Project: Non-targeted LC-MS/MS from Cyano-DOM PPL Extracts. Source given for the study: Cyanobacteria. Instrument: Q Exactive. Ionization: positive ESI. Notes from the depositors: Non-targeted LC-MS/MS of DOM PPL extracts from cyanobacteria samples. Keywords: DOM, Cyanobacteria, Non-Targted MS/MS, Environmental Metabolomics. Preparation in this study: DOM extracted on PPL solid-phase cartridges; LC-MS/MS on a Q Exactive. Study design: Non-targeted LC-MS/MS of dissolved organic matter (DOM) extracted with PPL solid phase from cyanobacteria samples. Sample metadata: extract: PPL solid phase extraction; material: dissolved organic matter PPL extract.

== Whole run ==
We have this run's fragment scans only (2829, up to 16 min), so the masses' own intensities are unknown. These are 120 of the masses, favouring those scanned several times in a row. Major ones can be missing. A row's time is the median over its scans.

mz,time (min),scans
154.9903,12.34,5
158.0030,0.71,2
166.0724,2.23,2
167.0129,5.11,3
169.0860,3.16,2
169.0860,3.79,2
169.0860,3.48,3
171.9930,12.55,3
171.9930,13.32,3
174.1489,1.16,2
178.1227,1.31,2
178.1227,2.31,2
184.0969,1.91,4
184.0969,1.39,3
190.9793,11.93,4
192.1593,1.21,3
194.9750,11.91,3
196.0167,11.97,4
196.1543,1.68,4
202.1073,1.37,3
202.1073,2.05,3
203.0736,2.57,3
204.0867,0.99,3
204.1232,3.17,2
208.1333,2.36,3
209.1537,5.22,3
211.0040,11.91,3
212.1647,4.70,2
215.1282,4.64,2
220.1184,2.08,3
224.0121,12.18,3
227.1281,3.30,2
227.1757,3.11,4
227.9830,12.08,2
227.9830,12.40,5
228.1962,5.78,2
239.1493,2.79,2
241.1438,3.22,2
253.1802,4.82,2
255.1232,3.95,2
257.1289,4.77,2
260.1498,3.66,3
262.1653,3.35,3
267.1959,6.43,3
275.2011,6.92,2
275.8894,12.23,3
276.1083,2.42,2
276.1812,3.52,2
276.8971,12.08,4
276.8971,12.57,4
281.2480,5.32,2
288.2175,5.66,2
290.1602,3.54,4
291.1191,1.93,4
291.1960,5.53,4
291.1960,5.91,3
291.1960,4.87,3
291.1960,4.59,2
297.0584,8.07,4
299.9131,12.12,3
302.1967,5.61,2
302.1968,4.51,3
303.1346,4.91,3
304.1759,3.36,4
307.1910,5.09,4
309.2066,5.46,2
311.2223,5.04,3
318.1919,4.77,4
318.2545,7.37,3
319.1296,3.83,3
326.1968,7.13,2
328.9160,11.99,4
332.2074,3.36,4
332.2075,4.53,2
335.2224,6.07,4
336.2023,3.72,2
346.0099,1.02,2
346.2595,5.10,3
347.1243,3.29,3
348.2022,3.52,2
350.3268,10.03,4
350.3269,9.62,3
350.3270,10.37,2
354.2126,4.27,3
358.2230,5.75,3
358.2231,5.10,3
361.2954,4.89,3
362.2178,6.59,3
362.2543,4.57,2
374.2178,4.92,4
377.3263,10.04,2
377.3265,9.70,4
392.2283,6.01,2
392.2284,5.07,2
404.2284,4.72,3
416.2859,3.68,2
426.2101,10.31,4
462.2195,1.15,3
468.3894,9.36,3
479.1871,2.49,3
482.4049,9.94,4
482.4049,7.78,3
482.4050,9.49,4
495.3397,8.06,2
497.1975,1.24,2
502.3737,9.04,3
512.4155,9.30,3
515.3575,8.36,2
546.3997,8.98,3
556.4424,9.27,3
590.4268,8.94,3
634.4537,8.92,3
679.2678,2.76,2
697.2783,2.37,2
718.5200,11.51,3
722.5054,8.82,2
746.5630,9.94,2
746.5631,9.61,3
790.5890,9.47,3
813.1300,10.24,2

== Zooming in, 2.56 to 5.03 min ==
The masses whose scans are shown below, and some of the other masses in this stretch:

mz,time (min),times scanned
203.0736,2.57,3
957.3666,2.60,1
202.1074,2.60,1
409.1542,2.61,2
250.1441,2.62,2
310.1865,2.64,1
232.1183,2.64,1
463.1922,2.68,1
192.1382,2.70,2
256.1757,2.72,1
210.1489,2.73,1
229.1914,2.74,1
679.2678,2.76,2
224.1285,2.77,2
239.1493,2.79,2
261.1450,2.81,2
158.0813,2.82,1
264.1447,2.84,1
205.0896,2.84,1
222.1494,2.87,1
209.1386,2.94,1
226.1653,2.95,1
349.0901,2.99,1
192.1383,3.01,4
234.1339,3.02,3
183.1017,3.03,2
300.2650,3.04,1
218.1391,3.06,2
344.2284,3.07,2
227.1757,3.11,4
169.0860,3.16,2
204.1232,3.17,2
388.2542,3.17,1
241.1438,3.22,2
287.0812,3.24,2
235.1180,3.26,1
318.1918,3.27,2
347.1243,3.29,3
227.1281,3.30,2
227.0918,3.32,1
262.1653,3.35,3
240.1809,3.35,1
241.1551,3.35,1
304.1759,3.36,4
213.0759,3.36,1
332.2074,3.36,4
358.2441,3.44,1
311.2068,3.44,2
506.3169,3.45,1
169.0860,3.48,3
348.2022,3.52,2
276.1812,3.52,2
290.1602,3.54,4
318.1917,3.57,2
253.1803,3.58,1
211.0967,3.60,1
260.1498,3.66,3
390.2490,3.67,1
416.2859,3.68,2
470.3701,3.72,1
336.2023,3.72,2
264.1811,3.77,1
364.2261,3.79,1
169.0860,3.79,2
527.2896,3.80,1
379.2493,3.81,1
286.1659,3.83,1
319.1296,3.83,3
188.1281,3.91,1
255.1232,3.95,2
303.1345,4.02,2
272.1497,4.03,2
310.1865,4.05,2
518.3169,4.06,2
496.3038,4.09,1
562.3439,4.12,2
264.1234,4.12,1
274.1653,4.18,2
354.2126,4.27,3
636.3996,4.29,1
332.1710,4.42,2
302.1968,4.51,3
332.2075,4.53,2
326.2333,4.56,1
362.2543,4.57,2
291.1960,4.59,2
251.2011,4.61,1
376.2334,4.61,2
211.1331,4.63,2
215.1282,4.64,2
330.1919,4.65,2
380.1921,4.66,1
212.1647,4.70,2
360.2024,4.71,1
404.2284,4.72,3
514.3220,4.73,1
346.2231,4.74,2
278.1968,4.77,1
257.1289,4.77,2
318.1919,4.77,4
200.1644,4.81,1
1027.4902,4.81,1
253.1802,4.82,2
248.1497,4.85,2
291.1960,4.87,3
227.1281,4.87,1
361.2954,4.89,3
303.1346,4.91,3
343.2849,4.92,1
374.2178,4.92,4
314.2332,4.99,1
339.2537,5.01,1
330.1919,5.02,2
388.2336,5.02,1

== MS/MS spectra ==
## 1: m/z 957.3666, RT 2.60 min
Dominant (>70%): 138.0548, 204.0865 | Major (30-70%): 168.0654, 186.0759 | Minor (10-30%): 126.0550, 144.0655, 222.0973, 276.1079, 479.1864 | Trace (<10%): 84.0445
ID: Composition C38H61N4O24+; not identified further. Estimated probability 0.90. Class: Organooxygen compounds.
Peak assignments:
  84.0445 = C4H6NO+
  126.0550 = C6H8NO2+
  138.0548 = C7H8NO2+
  144.0655 = C6H10NO3+
  168.0654 = C8H10NO3+
  186.0759 = C8H12NO4+
  204.0865 = C8H14NO5+
  222.0973 = C8H16NO6+
  276.1079 = C11H18NO7+
Ranked candidates:
  27% CC(=O)NC1C(OC2C(CO)OC(OC3C(CO)OC(OC4C5COC(O5)C(NC(C)=O)C4OC(C)C(=O)O)C(NC(C)=O)C3O)C(NC(C)=O)C2OC(C)C(=O)O)OC(CO)C(O)C1O as [M+H]+
  11% opyranose, CC(=O)NC1C(OC2C(CO)OC(OC3C(CO)OC(OC4C(CO)OC(O)C(NC(C)=O)C4OC(C)C(=O)O)C(NC(C)=O)C3O)C(NC(C)=O)C2OC(C)C(=O)O)OC(CO)C(O)C1O as [M+H-H2O]+
  8% CC(=O)NC1C(O)OC(CO)C(OC2OC(CO)C(OC3OC(CO)C(OC4OC(CO)C(O)C(OC(C)C(=O)O)C4NC(C)=O)C(O)C3NC(C)=O)C(OC(C)C(=O)O)C2NC(C)=O)C1O as [M+H-H2O]+
  54% other

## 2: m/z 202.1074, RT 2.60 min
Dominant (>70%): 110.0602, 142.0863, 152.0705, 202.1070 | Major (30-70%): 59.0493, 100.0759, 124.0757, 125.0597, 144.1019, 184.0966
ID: Composition C9H16NO4+; not identified further. Estimated probability 1.00.
Peak assignments:
  59.0493 = C3H7O+
  100.0759 = C5H10NO+
  110.0602 = C6H8NO+
  124.0757 = C7H10NO+
  125.0597 = C7H9O2+
  142.0863 = C7H12NO2+
  144.1019 = C7H14NO2+
  152.0705 = C8H10NO2+
  184.0966 = C9H14NO3+
  202.1070 = C9H16NO4+ (precursor)

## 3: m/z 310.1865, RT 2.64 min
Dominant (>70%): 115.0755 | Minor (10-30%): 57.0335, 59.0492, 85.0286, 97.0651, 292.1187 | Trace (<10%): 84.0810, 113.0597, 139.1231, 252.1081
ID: Ion C13H28NO7+, likely [M+NH4]+ of C13H24O7; structure open. Estimated probability 0.91.
Peak assignments:
  57.0335 = C3H5O+
  59.0492 = C3H7O+
  85.0286 = C4H5O2+
  97.0651 = C6H9O+
  113.0597 = C6H9O2+
  115.0755 = C6H11O2+
  252.1081 = C9H18NO7+
Ranked candidates for C13H24O7 [M+NH4]+:
  8% COC1CC(OC2C(O)CC(O)OC2C)OC(C)C1O
  6% COC1C(O)C(C)OC(OC2CCC(O)C(C)O2)C1O (in silico)
  5% COC1OC(C)C(O)C(OC2CCC(O)C(C)O2)C1O
  3% COC1C(O)OC(C)C(O)C1OC1CCC(O)C(C)O1 (in silico)
  78% other

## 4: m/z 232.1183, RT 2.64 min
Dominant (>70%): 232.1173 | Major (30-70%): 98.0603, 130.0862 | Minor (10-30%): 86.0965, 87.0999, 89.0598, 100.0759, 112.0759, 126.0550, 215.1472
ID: Ion C10H18NO5+, likely [M+H]+ of C10H17NO5; structure open. Estimated probability 0.82.
Peak assignments:
  86.0965 = C5H12N+
  89.0598 = C4H9O2+
  98.0603 = C5H8NO+
  100.0759 = C5H10NO+
  112.0759 = C6H10NO+
  126.0550 = C6H8NO2+
  130.0862 = C6H12NO2+
  232.1173 = C10H18NO5+ (precursor)

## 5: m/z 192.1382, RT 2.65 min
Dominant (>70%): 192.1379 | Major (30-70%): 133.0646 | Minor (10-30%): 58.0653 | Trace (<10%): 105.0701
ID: Composition C12H18NO+; not identified further. Estimated probability 0.91.
Peak assignments:
  58.0653 = C3H8N+
  105.0701 = C8H9+
  133.0646 = C9H9O+
  192.1379 = C12H18NO+ (precursor)

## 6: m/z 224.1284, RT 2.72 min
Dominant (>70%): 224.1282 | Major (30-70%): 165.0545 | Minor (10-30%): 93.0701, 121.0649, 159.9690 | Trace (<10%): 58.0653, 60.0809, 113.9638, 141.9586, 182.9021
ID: Composition C12H18NO3+; not identified further. Estimated probability 1.00.
Peak assignments:
  58.0653 = C3H8N+
  60.0809 = C3H10N+
  93.0701 = C7H9+
  121.0649 = C8H9O+
  165.0545 = C9H9O3+
  224.1282 = C12H18NO3+ (precursor)

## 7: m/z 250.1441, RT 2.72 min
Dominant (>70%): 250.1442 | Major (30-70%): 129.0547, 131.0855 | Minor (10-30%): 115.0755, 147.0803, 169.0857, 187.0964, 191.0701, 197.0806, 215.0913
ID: Composition C14H20NO3+; not identified further. Estimated probability 0.98.
Peak assignments:
  115.0755 = C6H11O2+
  129.0547 = C6H9O3+
  131.0855 = C10H11+
  147.0803 = C10H11O+
  169.0857 = C9H13O3+
  191.0701 = C11H11O3+
  250.1442 = C14H20NO3+ (precursor)

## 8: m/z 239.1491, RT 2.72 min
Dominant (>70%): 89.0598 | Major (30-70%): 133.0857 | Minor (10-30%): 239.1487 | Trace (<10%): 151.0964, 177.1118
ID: Composition C10H23O6+; not identified further. Estimated probability 1.00. Class: Organooxygen compounds. May be an in-source fragment.
Peak assignments:
  89.0598 = C4H9O2+
  133.0857 = C6H13O3+
  177.1118 = C8H17O4+
  239.1487 = C10H23O6+ (precursor)

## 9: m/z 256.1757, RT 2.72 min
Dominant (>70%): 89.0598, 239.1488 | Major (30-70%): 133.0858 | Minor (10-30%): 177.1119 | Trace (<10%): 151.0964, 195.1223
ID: Best structure, with high confidence: pentaethylene glycol, OCCOCCOCCOCCOCCO (C10H22O6, [M+NH4]+). Estimated probability 0.91. Class: Organooxygen compounds.
Peak assignments:
  89.0598 = C4H9O2+
  133.0858 = C6H13O3+
  151.0964 = C6H15O4+
  177.1119 = C8H17O4+
  195.1223 = C8H19O5+
  239.1488 = C10H23O6+
Ranked candidates for C10H22O6 [M+NH4]+:
  91% pentaethylene glycol, OCCOCCOCCOCCOCCO
  9% other

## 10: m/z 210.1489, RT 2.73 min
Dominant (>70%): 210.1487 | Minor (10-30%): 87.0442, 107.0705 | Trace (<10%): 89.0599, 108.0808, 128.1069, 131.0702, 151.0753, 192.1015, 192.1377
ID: Composition C12H20NO2+; not identified further. Estimated probability 0.99.
Peak assignments:
  87.0442 = C4H7O2+
  108.0808 = C7H10N+
  128.1069 = C7H14NO+
  151.0753 = C9H11O2+
  192.1377 = C12H18NO+
  210.1487 = C12H20NO2+ (precursor)

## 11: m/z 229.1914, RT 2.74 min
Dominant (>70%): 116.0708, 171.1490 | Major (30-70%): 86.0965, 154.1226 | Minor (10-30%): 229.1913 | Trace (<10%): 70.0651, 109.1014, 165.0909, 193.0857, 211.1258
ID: [M+H]+ of C12H24N2O2; a weak lead is CC(=O)CC(C)NCCCCCNC(C)=O or something close to it. Estimated probability 0.50.
Peak assignments:
  70.0651 = C4H8N+
  86.0965 = C5H12N+
  109.1014 = C8H13+
  116.0708 = C5H10NO2+
  154.1226 = C9H16NO+
  171.1490 = C9H19N2O+
  229.1913 = C12H25N2O2+ (precursor)
Ranked candidates for C12H24N2O2 [M+H]+:
  27% CC(=O)CC(C)NCCCCCNC(C)=O
  73% other

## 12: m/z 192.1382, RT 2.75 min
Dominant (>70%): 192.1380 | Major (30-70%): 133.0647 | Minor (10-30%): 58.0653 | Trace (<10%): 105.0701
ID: Composition C12H18NO+; not identified further. Estimated probability 0.91.
Peak assignments:
  58.0653 = C3H8N+
  105.0701 = C8H9+
  133.0647 = C9H9O+
  192.1380 = C12H18NO+ (precursor)

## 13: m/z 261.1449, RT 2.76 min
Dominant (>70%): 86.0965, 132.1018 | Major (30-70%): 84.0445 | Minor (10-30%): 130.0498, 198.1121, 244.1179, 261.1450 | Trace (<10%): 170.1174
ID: [M+H]+ of gamma-Glutamylleucine (C11H20N2O5); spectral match. CC(C)CC(N=C(O)CCC(N)C(=O)O)C(=O)O A positional isomer or stereoisomer could give the same spectrum. Compound class: Organic acids and derivatives / Carboxylic acids and derivatives.
Peak assignments:
  84.0445 = C4H6NO+
  86.0965 = C5H12N+
  130.0498 = C5H8NO3+
  132.1018 = C6H14NO2+
  170.1174 = C9H16NO2+
  198.1121 = C10H16NO3+
  244.1179 = C11H18NO5+
  261.1450 = C11H21N2O5+ (precursor)

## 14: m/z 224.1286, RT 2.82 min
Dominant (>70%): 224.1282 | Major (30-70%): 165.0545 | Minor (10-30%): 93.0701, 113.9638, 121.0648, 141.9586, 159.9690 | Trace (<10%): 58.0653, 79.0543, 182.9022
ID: Composition C12H18NO3+; not identified further. Estimated probability 1.00.
Peak assignments:
  58.0653 = C3H8N+
  79.0543 = C6H7+
  93.0701 = C7H9+
  121.0648 = C8H9O+
  165.0545 = C9H9O3+
  224.1282 = C12H18NO3+ (precursor)

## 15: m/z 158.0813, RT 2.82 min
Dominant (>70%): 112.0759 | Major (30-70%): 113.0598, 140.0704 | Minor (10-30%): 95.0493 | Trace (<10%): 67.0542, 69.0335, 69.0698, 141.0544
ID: Composition C7H12NO3+; not identified further. Estimated probability 1.00.
Peak assignments:
  69.0335 = C4H5O+
  69.0698 = C5H9+
  95.0493 = C6H7O+
  112.0759 = C6H10NO+
  113.0598 = C6H9O2+
  140.0704 = C7H10NO2+
  141.0544 = C7H9O3+

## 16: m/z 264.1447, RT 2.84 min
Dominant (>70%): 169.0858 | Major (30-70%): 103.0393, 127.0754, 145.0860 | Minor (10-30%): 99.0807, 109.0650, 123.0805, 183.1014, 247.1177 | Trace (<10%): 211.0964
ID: Composition C11H22NO6+; not identified further. Estimated probability 0.99.
Peak assignments:
  99.0807 = C6H11O+
  103.0393 = C4H7O3+
  109.0650 = C7H9O+
  123.0805 = C8H11O+
  127.0754 = C7H11O2+
  145.0860 = C7H13O3+
  169.0858 = C9H13O3+
  183.1014 = C10H15O3+
  211.0964 = C11H15O4+
  247.1177 = C11H19O6+

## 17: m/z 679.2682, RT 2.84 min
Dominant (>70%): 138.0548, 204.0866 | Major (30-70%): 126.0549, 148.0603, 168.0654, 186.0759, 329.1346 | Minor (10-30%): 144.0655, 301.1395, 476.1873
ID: Putatively (NAG)(anNAM)-Ae (C27H42N4O16, [M+H]+): CC(=O)NC1C(OC2C3COC(O3)C(NC(C)=O)C2OC(C)C(=O)NC(C)C(=O)NC(CCC(=O)O)C(=O)O)OC(CO)C(O)C1O. Compound class: Carboxylic acids and derivatives.
Peak assignments:
  126.0549 = C6H8NO2+
  138.0548 = C7H8NO2+
  144.0655 = C6H10NO3+
  148.0603 = C5H10NO4+
  168.0654 = C8H10NO3+
  186.0759 = C8H12NO4+
  204.0866 = C8H14NO5+ HexNAc oxonium
  301.1395 = C13H21N2O6+
  329.1346 = C14H21N2O7+

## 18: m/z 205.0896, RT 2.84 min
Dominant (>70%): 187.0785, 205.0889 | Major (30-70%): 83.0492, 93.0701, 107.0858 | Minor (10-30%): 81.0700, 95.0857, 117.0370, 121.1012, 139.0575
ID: Composition C9H17O3S+; not identified further. Estimated probability 0.99.
Peak assignments:
  81.0700 = C6H9+
  83.0492 = C5H7O+
  93.0701 = C7H9+
  95.0857 = C7H11+
  107.0858 = C8H11+
  117.0370 = C5H9OS+
  121.1012 = C9H13+
  139.0575 = C8H11S+
  187.0785 = C9H15O2S+
  205.0889 = C9H17O3S+ (precursor)

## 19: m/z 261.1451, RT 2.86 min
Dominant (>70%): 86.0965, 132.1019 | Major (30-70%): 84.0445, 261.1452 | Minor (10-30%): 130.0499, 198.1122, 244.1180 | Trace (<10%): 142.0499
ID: [M+H]+, C11H20N2O5, CC(C)CC(N=C(O)CCC(N)C(=O)O)C(=O)O, gamma-Glutamylleucine [level 2] Regioisomers cannot be ruled out by MS2. Belongs to Carboxylic acids and derivatives.
Peak assignments:
  84.0445 = C4H6NO+
  86.0965 = C5H12N+
  130.0499 = C5H8NO3+
  132.1019 = C6H14NO2+
  142.0499 = C6H8NO3+
  198.1122 = C10H16NO3+
  244.1180 = C11H18NO5+
  261.1452 = C11H21N2O5+ (precursor)

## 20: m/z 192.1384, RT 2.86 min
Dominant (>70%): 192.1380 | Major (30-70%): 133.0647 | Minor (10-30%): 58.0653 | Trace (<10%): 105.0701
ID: Composition C12H18NO+; not identified further. Estimated probability 0.91.
Peak assignments:
  58.0653 = C3H8N+
  105.0701 = C8H9+
  133.0647 = C9H9O+
  192.1380 = C12H18NO+ (precursor)

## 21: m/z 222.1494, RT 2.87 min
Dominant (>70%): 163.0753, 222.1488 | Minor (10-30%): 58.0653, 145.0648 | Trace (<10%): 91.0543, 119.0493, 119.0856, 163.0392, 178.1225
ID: Composition C13H20NO2+; not identified further. Estimated probability 1.00.
Peak assignments:
  58.0653 = C3H8N+
  91.0543 = C7H7+
  119.0493 = C8H7O+
  119.0856 = C9H11+
  145.0648 = C10H9O+
  163.0753 = C10H11O2+
  178.1225 = C11H16NO+
  222.1488 = C13H20NO2+ (precursor)

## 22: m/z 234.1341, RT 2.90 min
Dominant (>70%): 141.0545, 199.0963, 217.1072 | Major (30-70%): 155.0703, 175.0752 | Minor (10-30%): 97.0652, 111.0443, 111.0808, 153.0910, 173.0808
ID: Ion C10H20NO5+, likely [M+NH4]+ of C10H16O5; structure open. Estimated probability 0.98.
Peak assignments:
  97.0652 = C6H9O+
  111.0443 = C6H7O2+
  111.0808 = C7H11O+
  141.0545 = C7H9O3+
  153.0910 = C9H13O2+
  155.0703 = C8H11O3+
  173.0808 = C8H13O4+
  199.0963 = C10H15O4+
  217.1072 = C10H17O5+

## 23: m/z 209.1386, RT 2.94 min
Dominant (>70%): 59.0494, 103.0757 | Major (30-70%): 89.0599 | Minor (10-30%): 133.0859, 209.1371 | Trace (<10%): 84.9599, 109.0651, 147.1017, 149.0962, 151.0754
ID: Likely COCCOCCOCCOCCO (C9H20O5, [M+H]+). Estimated probability 0.82. Class: Organooxygen compounds.
Peak assignments:
  59.0494 = C3H7O+
  89.0599 = C4H9O2+
  103.0757 = C5H11O2+
  109.0651 = C7H9O+
  133.0859 = C6H13O3+
  147.1017 = C7H15O3+
  209.1371 = C9H21O5+ (precursor)
Ranked candidates for C9H20O5 [M+H]+:
  82% COCCOCCOCCOCCO
  18% other

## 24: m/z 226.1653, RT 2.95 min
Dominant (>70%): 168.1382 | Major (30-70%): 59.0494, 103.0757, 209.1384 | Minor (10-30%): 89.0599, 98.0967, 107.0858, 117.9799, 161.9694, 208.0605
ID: Appears at about the same time as scan 23, and together they fit one molecule, C9H20O5, as [M+H]+ there and [M+NH4]+ here. So this ion is probably C9H24NO5+.
Peak assignments:
  59.0494 = C3H7O+
  89.0599 = C4H9O2+
  103.0757 = C5H11O2+
  107.0858 = C8H11+
  209.1384 = C9H21O5+

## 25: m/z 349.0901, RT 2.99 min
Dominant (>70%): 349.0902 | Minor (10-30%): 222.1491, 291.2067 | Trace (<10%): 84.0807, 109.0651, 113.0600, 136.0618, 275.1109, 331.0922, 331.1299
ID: Composition C15H18NaO8+; not identified further. Another ion of the same compound would help confirm this.

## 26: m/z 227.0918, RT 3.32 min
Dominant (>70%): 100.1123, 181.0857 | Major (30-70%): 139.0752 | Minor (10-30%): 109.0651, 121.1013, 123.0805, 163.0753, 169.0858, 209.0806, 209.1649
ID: Ion C11H15O5+, likely [M+H]+ of C11H14O5; structure open. Estimated probability 0.95.
Peak assignments:
  109.0651 = C7H9O+
  121.1013 = C9H13+
  123.0805 = C8H11O+
  139.0752 = C8H11O2+
  163.0753 = C10H11O2+
  169.0858 = C9H13O3+
  181.0857 = C10H13O3+
  209.0806 = C11H13O4+

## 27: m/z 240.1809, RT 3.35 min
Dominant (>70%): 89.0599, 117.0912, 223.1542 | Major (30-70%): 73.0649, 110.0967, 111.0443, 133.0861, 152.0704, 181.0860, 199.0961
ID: Composition C10H26NO5+; not identified further. Estimated probability 1.00. Class: Organooxygen compounds.
Peak assignments:
  73.0649 = C4H9O+
  89.0599 = C4H9O2+
  111.0443 = C6H7O2+
  117.0912 = C6H13O2+
  223.1542 = C10H23O5+

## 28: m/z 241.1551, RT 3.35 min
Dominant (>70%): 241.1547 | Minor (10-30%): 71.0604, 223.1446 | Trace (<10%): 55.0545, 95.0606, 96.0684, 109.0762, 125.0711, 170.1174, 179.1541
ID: Composition C12H21N2O3+; not identified further. Estimated probability 0.92.
Peak assignments:
  55.0545 = C4H7+
  71.0604 = C3H7N2+
  95.0606 = C5H7N2+
  109.0762 = C6H9N2+
  125.0711 = C6H9N2O+
  170.1174 = C9H16NO2+
  179.1541 = C11H19N2+
  223.1446 = C12H19N2O2+
  241.1547 = C12H21N2O3+ (precursor)

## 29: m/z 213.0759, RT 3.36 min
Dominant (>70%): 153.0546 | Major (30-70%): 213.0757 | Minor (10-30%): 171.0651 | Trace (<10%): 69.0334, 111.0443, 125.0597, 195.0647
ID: Ion C10H13O5+, likely [M+H]+ of C10H12O5; structure open. Estimated probability 0.96.
Peak assignments:
  111.0443 = C6H7O2+
  153.0546 = C8H9O3+
  171.0651 = C8H11O4+
  213.0757 = C10H13O5+ (precursor)
Ranked candidates for C10H12O5 [M+H]+:
  36% Asperlin, CC(=O)OC1C=CC(=O)OC1C1OC1C
  4% (5-oxo-4,10-dioxatricyclo[5.2.1.02,6]decan-8-yl) acetate, CC(=O)OC1CC2OC1C1C(=O)OCC21
  3% CC(=O)OC1CC2OC(=O)CC2C1C=O
  57% other

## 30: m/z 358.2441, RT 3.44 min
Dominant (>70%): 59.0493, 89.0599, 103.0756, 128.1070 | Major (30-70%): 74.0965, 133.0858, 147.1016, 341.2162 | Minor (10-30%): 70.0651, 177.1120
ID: Composition C15H36NO8+; not identified further. Estimated probability 1.00. Class: Organooxygen compounds.
Peak assignments:
  59.0493 = C3H7O+
  89.0599 = C4H9O2+
  103.0756 = C5H11O2+
  133.0858 = C6H13O3+
  147.1016 = C7H15O3+
  177.1120 = C8H17O4+
  341.2162 = C15H33O8+

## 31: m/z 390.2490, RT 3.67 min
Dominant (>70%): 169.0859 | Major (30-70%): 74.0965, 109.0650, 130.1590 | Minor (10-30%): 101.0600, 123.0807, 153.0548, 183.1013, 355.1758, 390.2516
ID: Tentative composition C19H36NO7+. Estimated probability 0.65.
Peak assignments:
  101.0600 = C5H9O2+
  109.0650 = C7H9O+
  123.0807 = C8H11O+
  153.0548 = C8H9O3+
  169.0859 = C9H13O3+
  183.1013 = C10H15O3+
  390.2516 = C19H36NO7+ (precursor)

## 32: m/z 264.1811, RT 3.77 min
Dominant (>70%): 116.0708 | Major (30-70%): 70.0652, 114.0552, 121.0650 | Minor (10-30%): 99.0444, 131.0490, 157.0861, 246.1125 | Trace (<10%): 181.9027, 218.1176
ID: Composition C12H26NO5+; not identified further. This scan alone may not settle the call. Estimated probability 0.93.
Peak assignments:
  99.0444 = C5H7O2+
  121.0650 = C8H9O+
  131.0490 = C9H7O+

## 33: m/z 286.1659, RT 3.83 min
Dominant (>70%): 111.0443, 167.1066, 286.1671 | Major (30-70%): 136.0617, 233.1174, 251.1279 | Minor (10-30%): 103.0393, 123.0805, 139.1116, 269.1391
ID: Candidate ion formulas, none certain: C14H24NO5+ 0.85. The first would be C14H20O5 as [M+NH4]+. Under C14H24NO5+: fragments: 269.1391 C14H21O5+, 251.1279 C14H19O4+, 233.1174 C14H17O3+, 167.1066 C10H15O2+, 139.1116 C9H15O+, 123.0805 C8H11O+, 111.0443 C6H7O2+, 103.0393 C4H7O3+. Neutral losses: NH3 to 269.1391, H2O + NH3 to 251.1279.

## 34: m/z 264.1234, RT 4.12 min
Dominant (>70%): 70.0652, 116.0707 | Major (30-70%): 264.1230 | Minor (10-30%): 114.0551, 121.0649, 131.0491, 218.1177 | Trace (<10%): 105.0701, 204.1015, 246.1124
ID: Tentatively O=C(O)C1CCCN1C(=O)C(O)Cc1ccccc1 (C14H17NO4, [M+H]+). Estimated probability 0.63. Class: Carboxylic acids and derivatives.
Peak assignments:
  70.0652 = C4H8N+
  114.0551 = C5H8NO2+
  116.0707 = C5H10NO2+
  121.0649 = C8H9O+
  131.0491 = C9H7O+
  218.1177 = C13H16NO2+
  246.1124 = C14H16NO3+
  264.1230 = C14H18NO4+ (precursor)
Ranked candidates for C14H17NO4 [M+H]+:
  63% O=C(O)C1CCCN1C(=O)C(O)Cc1ccccc1
  37% other

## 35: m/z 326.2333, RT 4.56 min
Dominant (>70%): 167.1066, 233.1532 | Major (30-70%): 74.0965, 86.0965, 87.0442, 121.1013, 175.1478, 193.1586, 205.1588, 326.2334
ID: Composition C18H32NO4+; not identified further. Estimated probability 0.94.
Peak assignments:
  87.0442 = C4H7O2+
  121.1013 = C9H13+
  167.1066 = C10H15O2+
  175.1478 = C13H19+
  193.1586 = C13H21O+
  205.1588 = C14H21O+
  233.1532 = C15H21O2+
  326.2334 = C18H32NO4+ (precursor)

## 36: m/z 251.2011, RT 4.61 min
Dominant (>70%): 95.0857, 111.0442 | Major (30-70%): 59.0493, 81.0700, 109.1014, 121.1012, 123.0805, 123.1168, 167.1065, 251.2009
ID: Ion C16H27O2+, likely [M+H]+ of C16H26O2; structure open. Estimated probability 0.91.
Peak assignments:
  59.0493 = C3H7O+
  81.0700 = C6H9+
  95.0857 = C7H11+
  109.1014 = C8H13+
  111.0442 = C6H7O2+
  121.1012 = C9H13+
  123.0805 = C8H11O+
  123.1168 = C9H15+
  167.1065 = C10H15O2+
  251.2009 = C16H27O2+ (precursor)

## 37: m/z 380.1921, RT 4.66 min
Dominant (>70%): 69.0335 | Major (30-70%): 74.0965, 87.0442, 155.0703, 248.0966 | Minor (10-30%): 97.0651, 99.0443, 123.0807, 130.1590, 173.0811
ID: Composition C16H30NO9+; not identified further. Estimated probability 0.99.
Peak assignments:
  69.0335 = C4H5O+
  87.0442 = C4H7O2+
  97.0651 = C6H9O+
  99.0443 = C5H7O2+
  123.0807 = C8H11O+
  155.0703 = C8H11O3+
  173.0811 = C8H13O4+

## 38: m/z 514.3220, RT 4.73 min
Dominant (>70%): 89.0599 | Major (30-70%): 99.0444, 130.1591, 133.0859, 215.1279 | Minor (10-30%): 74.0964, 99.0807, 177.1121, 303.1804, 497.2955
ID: Composition C23H48NO11+; not identified further. Estimated probability 0.99.
Peak assignments:
  89.0599 = C4H9O2+
  99.0444 = C5H7O2+
  99.0807 = C6H11O+
  133.0859 = C6H13O3+
  177.1121 = C8H17O4+
  215.1279 = C11H19O4+
  497.2955 = C23H45O11+

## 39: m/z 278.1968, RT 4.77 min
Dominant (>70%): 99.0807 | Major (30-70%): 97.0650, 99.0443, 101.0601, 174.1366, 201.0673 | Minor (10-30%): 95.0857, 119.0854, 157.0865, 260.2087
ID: Ion C13H28NO5+, likely [M+NH4]+ of C13H24O5; structure open. This scan alone may not settle the call. Estimated probability 0.86.
Peak assignments:
  95.0857 = C7H11+
  97.0650 = C6H9O+
  99.0443 = C5H7O2+
  99.0807 = C6H11O+
  101.0601 = C5H9O2+
  119.0854 = C9H11+

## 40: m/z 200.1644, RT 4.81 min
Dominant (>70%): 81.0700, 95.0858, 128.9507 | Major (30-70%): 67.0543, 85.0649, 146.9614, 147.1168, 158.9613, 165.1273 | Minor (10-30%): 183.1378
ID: Composition C11H22NO2+; not identified further. Estimated probability 0.96.
Peak assignments:
  67.0543 = C5H7+
  81.0700 = C6H9+
  85.0649 = C5H9O+
  95.0858 = C7H11+
  147.1168 = C11H15+
  165.1273 = C11H17O+
  183.1378 = C11H19O2+

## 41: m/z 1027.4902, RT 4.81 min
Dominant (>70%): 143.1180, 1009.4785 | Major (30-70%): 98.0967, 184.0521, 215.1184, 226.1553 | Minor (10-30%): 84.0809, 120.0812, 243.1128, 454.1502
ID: Neutral losses: H2O to 1009.4785. Fragments with one fitting formula: 143.1180 C7H15N2O+, 120.0812 C8H10N+, 98.0967 C6H12N+, 84.0809 C5H10N+. Possible markers: 120.0812 (phenylalanine immonium), 84.0809 (lysine or pipecolate immonium).

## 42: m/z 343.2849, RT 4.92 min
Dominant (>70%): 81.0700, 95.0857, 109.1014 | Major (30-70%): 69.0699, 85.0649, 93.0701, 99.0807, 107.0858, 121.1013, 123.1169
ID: Ion C20H39O4+, likely [M+H]+ of C20H38O4; structure open. Estimated probability 0.83.
Peak assignments:
  69.0699 = C5H9+
  81.0700 = C6H9+
  85.0649 = C5H9O+
  93.0701 = C7H9+
  95.0857 = C7H11+
  99.0807 = C6H11O+
  107.0858 = C8H11+
  109.1014 = C8H13+
  121.1013 = C9H13+
  123.1169 = C9H15+

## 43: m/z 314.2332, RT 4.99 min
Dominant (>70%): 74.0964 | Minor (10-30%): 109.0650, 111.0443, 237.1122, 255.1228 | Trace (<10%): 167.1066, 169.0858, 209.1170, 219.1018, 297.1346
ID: Candidate ion formulas, none certain: C17H32NO4+ 0.29. Fragments with one fitting formula: 111.0443 C6H7O2+, 109.0650 C7H9O+, 74.0964 C4H12N+.

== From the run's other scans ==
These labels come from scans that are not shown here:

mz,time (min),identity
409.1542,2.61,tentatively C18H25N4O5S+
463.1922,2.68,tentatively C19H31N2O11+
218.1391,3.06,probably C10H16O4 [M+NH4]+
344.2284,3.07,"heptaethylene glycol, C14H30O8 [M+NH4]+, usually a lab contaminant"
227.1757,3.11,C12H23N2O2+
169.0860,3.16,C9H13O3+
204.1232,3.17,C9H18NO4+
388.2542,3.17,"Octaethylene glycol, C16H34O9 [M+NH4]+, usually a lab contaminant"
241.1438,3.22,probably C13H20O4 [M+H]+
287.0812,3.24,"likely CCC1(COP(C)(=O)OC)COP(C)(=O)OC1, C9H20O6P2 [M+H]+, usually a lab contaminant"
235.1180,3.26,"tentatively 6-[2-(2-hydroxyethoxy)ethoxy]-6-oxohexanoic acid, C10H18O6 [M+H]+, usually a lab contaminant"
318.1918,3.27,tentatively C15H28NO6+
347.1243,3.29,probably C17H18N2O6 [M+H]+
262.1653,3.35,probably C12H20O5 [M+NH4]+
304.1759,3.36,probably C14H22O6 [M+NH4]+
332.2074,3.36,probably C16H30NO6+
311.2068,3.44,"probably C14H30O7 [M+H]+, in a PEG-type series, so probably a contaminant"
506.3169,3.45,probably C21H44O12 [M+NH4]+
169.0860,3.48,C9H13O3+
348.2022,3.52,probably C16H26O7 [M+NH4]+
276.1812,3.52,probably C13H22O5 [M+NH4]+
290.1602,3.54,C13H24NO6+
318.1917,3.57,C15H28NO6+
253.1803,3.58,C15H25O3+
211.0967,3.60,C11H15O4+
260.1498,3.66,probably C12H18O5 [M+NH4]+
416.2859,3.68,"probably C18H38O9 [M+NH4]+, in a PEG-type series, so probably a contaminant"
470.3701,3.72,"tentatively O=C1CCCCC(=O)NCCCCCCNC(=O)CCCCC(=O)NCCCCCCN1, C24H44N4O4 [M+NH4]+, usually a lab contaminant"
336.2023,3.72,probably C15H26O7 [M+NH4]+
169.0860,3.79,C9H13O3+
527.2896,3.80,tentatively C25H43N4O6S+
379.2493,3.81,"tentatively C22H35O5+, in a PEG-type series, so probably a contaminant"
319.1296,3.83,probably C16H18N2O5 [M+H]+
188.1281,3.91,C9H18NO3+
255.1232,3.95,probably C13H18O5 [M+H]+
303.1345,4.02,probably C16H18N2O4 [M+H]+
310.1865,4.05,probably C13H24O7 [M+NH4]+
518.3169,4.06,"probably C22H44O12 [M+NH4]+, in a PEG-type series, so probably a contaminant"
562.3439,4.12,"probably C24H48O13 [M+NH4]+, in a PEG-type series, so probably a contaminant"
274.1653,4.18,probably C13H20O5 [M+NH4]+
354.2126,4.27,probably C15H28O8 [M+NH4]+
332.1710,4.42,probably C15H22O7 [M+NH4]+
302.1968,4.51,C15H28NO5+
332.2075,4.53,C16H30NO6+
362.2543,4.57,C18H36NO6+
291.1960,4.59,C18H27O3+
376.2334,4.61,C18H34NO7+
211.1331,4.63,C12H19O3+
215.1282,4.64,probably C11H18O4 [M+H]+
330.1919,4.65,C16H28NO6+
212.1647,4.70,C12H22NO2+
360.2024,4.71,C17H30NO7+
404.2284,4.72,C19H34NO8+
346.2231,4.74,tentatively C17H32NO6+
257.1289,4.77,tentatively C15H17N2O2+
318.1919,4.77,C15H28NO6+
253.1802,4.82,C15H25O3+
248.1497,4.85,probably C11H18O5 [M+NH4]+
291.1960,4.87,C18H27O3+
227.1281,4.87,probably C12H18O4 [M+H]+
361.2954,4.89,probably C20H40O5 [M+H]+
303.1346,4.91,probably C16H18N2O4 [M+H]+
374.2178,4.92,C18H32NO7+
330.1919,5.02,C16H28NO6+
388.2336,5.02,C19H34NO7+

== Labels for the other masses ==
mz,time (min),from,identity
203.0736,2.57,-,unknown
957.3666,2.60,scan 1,C38H61N4O24+
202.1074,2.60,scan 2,C9H16NO4+
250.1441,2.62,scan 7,C14H20NO3+
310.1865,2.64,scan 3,probably C13H24O7 [M+NH4]+
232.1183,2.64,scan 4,probably C10H17NO5 [M+H]+
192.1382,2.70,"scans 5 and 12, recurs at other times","C12H18NO+ (perhaps background, or a peak's tail)"
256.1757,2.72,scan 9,"pentaethylene glycol, C10H22O6 [M+NH4]+, usually a lab contaminant"
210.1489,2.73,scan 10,C12H20NO2+
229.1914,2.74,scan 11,"tentatively CC(=O)CC(C)NCCCCCNC(C)=O or an isomer, C12H24N2O2 [M+H]+"
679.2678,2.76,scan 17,"putatively (NAG)(anNAM)-Ae, C27H42N4O16 [M+H]+"
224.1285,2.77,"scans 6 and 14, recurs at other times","C12H18NO3+ (perhaps background, or a peak's tail)"
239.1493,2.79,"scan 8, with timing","probably [M+H]+ of the molecule that gives 256.1757 (pentaethylene glycol), usually a lab contaminant"
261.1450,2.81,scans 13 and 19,"putatively gamma-Glutamylleucine or an isomer, C11H20N2O5 [M+H]+"
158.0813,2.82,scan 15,C7H12NO3+
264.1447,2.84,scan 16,C11H22NO6+
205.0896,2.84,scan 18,C9H17O3S+
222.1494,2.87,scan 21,C13H20NO2+
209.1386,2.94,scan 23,"likely COCCOCCOCCOCCO, C9H20O5 [M+H]+, usually a lab contaminant"
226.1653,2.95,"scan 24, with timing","probably [M+NH4]+ of the molecule that gives 209.1386 (likely COCCOCCOCCOCCO), usually a lab contaminant"
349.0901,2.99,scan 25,probably C15H18NaO8+
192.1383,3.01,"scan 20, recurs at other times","C12H18NO+ (perhaps background, or a peak's tail)"
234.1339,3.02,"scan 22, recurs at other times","probably C10H16O5 [M+NH4]+ (perhaps background, or a peak's tail)"
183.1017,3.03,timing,probably [M+H-H2O]+ of the molecule that gives 218.1391 (C10H16O4)
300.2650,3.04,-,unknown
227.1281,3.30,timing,probably [M+H-H2O]+ of the molecule that gives 262.1653 (C12H20O5)
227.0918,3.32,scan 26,probably C11H14O5 [M+H]+
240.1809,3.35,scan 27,C10H26NO5+
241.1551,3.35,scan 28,C12H21N2O3+
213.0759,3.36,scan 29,probably C10H12O5 [M+H]+
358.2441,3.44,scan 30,C15H36NO8+
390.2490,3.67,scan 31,tentatively C19H36NO7+
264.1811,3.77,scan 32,probably C12H26NO5+
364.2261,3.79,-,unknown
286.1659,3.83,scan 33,unknown
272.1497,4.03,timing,probably [M+NH4]+ of the molecule that gives 255.1232 (C13H18O5)
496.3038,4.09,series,"probably an ethoxylated polymer, in a series 44.026 Da apart in neutral mass"
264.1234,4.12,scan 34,"tentatively O=C(O)C1CCCN1C(=O)C(O)Cc1ccccc1, C14H17NO4 [M+H]+"
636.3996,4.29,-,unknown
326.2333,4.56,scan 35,C18H32NO4+
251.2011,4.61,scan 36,probably C16H26O2 [M+H]+
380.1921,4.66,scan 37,C16H30NO9+
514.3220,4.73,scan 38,C23H48NO11+
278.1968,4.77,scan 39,probably C13H24O5 [M+NH4]+
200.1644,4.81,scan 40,C11H22NO2+
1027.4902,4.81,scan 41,unknown
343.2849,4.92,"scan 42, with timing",probably [M+H-H2O]+ of the molecule that gives 361.2954 (C20H40O5)
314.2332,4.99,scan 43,unknown
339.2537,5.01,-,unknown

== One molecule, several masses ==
- At 2.72 min, 2 masses probably come from one molecule, pentaethylene glycol (C10H22O6), usually a lab contaminant: 256.1757 [M+NH4]+ and 239.1493 [M+H]+.
- At 2.94 min, 2 masses probably come from one molecule, likely COCCOCCOCCOCCO (C9H20O5), usually a lab contaminant: 209.1386 [M+H]+ and 226.1653 [M+NH4]+.
- At 3.06 min, 2 masses probably come from one molecule, C10H16O4: 218.1391 [M+NH4]+ and 183.1017 [M+H-H2O]+.
- At 3.35 min, 2 masses probably come from one molecule, C12H20O5: 262.1653 [M+NH4]+ and 227.1281 [M+H-H2O]+.
- At 3.95 min, 2 masses probably come from one molecule, C13H18O5: 255.1232 [M+H]+ and 272.1497 [M+NH4]+.
- At 4.89 min, 2 masses probably come from one molecule, C20H40O5: 361.2954 [M+H]+ and 343.2849 [M+H-H2O]+.